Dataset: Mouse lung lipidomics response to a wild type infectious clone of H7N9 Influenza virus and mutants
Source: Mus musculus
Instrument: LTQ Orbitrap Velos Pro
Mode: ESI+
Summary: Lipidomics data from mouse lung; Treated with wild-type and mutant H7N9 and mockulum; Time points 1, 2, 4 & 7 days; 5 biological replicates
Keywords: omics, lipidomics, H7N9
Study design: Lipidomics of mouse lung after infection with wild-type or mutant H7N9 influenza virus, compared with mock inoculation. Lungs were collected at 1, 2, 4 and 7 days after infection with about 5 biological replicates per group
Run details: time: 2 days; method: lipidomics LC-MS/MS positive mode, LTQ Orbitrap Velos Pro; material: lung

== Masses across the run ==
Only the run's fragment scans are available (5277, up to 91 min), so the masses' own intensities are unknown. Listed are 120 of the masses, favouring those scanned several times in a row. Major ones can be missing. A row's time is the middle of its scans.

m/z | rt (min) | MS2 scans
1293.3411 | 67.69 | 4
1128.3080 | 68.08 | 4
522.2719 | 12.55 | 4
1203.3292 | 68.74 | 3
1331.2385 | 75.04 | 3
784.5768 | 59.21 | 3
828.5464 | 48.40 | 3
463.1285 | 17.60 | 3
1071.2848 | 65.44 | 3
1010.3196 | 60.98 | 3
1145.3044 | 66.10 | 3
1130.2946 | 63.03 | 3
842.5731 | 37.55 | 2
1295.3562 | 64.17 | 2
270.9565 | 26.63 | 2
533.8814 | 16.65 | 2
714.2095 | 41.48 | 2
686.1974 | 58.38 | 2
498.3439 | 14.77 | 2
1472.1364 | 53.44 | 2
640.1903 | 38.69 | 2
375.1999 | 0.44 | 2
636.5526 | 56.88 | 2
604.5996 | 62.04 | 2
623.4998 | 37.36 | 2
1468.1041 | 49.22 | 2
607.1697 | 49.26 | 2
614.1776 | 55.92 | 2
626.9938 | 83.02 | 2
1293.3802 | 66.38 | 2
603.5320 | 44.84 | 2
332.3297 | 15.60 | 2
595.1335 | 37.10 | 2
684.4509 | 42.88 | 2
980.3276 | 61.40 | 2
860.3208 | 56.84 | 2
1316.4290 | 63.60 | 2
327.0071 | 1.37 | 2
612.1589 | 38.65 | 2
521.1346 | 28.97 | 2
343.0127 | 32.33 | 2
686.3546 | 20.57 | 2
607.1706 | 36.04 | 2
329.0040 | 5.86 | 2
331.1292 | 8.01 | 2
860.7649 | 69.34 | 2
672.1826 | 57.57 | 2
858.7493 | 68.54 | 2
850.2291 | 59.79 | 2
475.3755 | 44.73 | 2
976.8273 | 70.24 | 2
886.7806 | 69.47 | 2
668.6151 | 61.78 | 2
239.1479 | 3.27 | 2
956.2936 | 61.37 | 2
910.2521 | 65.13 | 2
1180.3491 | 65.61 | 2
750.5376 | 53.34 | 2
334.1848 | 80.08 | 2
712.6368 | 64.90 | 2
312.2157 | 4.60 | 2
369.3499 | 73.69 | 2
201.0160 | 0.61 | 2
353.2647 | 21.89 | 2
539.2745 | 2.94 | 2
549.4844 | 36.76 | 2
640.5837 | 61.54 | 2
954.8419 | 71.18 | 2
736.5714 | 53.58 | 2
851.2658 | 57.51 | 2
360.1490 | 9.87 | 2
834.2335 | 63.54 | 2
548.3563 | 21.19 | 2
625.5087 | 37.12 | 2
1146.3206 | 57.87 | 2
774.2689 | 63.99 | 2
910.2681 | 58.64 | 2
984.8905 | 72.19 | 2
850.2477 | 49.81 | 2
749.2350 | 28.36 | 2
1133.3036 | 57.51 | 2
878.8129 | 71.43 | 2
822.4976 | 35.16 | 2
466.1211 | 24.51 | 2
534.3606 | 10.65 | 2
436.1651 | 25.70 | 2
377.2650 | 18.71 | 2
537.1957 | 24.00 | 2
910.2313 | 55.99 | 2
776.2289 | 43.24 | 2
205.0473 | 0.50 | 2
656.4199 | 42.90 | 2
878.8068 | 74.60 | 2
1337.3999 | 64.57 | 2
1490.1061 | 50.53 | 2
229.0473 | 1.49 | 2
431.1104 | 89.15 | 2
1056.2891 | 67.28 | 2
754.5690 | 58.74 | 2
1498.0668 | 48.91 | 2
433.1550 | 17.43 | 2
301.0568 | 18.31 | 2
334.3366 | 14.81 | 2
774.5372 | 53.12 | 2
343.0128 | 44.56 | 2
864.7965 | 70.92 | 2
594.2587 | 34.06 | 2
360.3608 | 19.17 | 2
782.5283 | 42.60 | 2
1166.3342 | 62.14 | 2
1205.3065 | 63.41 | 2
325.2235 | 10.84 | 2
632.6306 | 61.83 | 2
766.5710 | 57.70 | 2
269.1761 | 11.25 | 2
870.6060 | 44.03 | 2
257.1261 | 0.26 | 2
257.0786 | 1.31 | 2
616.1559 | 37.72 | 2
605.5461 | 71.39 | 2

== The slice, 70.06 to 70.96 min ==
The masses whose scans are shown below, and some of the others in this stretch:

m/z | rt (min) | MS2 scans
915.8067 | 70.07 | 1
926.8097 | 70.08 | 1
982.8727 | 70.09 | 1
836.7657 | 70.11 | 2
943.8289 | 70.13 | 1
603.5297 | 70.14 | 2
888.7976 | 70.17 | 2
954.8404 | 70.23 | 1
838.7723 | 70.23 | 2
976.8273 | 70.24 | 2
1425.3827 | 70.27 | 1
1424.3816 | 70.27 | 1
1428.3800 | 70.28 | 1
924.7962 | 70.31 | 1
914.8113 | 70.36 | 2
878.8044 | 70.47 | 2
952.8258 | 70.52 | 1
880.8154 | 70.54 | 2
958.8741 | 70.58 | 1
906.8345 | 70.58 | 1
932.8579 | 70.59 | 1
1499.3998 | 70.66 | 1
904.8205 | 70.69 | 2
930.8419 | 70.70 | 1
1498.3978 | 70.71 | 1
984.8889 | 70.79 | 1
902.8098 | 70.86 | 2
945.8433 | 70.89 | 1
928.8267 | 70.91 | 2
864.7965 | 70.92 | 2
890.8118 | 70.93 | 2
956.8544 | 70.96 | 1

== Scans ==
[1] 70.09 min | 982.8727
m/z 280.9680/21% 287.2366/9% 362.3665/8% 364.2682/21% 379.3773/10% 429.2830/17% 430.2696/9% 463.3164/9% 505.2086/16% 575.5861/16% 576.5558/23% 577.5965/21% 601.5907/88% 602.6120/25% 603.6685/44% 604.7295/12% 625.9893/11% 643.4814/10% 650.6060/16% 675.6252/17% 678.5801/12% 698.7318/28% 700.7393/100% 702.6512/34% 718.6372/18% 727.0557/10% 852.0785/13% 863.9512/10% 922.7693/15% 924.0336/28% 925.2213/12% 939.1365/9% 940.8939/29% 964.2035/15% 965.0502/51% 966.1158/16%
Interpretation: The ion is C63H116NO6+.

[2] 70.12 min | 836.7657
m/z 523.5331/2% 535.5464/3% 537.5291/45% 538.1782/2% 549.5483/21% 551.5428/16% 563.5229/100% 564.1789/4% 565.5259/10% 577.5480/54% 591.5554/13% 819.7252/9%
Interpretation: Ion formula probably C52H102NO6+. Estimated probability 0.79.

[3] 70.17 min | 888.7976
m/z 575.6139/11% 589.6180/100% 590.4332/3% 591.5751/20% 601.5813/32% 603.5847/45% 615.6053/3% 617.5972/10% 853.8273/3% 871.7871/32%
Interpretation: The ion is C56H106NO6+. A better scan would help confirm this.

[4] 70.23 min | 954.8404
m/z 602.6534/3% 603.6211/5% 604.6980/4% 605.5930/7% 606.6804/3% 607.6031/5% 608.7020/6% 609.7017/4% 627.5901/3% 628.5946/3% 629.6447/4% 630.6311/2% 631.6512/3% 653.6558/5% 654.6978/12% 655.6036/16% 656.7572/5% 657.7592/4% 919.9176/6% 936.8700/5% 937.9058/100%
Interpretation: Ion formula probably C61H112NO6+. Some main peaks are unassigned, so the spectrum may be mixed.

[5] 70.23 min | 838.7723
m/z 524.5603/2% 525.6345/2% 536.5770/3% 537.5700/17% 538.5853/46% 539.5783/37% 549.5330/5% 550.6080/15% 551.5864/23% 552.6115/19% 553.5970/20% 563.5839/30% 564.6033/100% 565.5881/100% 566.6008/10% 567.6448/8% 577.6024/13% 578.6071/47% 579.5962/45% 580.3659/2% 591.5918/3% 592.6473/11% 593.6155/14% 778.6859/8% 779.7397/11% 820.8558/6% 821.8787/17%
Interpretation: Ion formula probably C52H102NO6+. The selected precursor is its M+2 isotope peak.

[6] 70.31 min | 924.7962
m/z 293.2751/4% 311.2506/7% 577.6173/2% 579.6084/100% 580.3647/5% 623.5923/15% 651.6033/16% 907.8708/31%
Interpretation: Ion formula probably C59H106NO6+.
Annotated peaks:
651.6033 = C45H79O2+
623.5923 = C40H79O4+
579.6084 = C39H79O2+

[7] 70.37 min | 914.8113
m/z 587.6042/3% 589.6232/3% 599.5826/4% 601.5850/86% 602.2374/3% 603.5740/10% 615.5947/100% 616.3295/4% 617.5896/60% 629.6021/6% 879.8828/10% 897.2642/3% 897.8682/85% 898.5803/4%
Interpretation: The ion is C58H108NO6+. A better scan would help confirm this.

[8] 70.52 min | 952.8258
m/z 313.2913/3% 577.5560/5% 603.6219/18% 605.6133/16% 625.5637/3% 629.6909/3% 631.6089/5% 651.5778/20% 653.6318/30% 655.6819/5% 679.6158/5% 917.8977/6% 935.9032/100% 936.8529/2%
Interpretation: Ion formula probably C61H110NO6+. Some main peaks are unassigned, so the spectrum may be mixed.

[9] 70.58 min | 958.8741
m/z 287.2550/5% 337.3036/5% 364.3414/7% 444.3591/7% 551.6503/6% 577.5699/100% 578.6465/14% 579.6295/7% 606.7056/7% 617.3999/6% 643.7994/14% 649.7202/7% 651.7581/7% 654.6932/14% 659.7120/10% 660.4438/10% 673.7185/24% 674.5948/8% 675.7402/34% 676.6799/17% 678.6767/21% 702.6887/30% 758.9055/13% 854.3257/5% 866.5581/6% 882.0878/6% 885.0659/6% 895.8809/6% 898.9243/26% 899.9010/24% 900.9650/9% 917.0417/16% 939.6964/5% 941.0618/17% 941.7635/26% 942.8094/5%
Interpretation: Ion formula probably C61H116NO6+.

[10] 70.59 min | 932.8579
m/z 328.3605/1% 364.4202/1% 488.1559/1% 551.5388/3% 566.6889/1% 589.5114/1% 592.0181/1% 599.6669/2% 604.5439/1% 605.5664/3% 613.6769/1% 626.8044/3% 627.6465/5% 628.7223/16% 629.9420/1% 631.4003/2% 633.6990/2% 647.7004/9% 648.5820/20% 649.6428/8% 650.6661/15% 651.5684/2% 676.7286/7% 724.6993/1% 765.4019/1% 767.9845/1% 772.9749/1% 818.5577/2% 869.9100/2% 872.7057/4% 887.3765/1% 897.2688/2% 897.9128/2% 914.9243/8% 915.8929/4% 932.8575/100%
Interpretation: Ion formula probably C59H114NO6+.

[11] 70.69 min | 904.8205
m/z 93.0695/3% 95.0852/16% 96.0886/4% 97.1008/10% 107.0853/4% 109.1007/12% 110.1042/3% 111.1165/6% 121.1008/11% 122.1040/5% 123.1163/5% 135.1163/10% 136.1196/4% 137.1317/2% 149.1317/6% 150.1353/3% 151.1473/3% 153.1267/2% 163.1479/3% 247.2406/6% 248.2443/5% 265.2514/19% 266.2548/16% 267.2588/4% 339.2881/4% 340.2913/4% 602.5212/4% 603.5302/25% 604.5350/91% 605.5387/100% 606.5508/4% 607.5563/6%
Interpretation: Ion formula probably C57H108NO6+. The selected precursor is its M+2 isotope peak. Estimated probability 0.85.

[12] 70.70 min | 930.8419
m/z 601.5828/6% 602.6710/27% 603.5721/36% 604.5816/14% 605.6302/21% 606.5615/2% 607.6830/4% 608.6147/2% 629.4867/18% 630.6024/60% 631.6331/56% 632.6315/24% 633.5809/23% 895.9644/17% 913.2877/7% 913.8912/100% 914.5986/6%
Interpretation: The ion is C59H112NO6+. Estimated probability 0.91.
Annotated peaks:
633.5809 = C41H77O4+
632.6315 = C42H82NO2+
631.6331 = C43H83O2+
630.6024 = C38H80NO5+
603.5721 = C40H75O3+

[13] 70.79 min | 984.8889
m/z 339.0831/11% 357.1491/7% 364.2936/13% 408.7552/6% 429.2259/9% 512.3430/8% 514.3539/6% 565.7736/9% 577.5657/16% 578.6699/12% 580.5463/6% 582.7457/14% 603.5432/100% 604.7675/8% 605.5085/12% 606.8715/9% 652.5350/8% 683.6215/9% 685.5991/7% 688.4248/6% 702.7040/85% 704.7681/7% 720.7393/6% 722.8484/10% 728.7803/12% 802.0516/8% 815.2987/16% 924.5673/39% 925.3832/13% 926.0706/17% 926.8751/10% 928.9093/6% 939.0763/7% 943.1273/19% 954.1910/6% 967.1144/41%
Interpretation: The ion is C63H118NO6+.

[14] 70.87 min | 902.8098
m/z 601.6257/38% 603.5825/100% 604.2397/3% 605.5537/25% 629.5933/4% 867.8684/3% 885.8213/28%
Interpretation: Ion formula probably C57H108NO6+.

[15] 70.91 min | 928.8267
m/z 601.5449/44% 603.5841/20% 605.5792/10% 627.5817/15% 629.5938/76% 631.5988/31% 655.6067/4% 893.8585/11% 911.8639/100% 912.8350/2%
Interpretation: Ion formula probably C59H110NO6+.

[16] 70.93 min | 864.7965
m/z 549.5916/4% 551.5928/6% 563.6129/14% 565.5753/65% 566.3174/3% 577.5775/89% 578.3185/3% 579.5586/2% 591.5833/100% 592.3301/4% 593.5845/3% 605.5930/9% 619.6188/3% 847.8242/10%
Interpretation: Ion formula probably C54H106NO6+. Estimated probability 0.65.
Annotated peaks:
563.6129 = C39H79O+
549.5916 = C38H77O+

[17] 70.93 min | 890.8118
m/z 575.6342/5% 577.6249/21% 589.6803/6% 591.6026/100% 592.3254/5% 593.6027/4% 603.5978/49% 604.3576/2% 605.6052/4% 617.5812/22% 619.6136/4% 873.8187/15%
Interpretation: Likely formula C56H104O6 ([M+NH4]+, ion C56H108NO6+). A better scan would help confirm this. Estimated probability 0.93.
Annotated peaks:
617.5812 = C41H77O3+
591.6026 = C40H79O2+
577.6249 = C40H81O+

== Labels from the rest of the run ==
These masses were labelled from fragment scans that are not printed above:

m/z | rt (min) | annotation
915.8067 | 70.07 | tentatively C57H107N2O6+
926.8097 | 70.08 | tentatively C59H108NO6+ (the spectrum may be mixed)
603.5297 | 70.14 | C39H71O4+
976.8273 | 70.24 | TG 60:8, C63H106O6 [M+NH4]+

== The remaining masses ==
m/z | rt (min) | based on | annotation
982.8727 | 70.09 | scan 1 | probably C63H116NO6+
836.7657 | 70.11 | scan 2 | tentatively C52H102NO6+
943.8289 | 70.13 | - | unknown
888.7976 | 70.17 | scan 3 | probably C56H106NO6+
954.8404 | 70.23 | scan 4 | tentatively C61H112NO6+ (the spectrum may be mixed)
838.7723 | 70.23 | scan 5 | perhaps an isotope peak of C52H102NO6+
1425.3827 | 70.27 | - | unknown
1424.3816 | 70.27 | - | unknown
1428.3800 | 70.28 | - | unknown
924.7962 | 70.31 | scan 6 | tentatively C59H106NO6+
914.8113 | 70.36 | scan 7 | probably C58H108NO6+
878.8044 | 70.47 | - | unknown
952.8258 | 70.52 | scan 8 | tentatively C61H110NO6+ (the spectrum may be mixed)
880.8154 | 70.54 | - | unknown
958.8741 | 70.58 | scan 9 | tentatively C61H116NO6+
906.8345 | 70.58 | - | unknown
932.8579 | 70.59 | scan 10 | tentatively C59H114NO6+
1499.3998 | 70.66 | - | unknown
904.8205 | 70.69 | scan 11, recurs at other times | perhaps an isotope peak of C57H108NO6+ (perhaps background, or a peak's tail)
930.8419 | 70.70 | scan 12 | C59H112NO6+
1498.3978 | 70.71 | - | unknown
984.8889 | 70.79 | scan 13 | probably C63H118NO6+
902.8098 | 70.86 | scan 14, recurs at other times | tentatively C57H108NO6+ (perhaps background, or a peak's tail)
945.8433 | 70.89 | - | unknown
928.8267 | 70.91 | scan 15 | tentatively C59H110NO6+
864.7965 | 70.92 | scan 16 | tentatively C54H106NO6+
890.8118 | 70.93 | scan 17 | probably C56H104O6 [M+NH4]+
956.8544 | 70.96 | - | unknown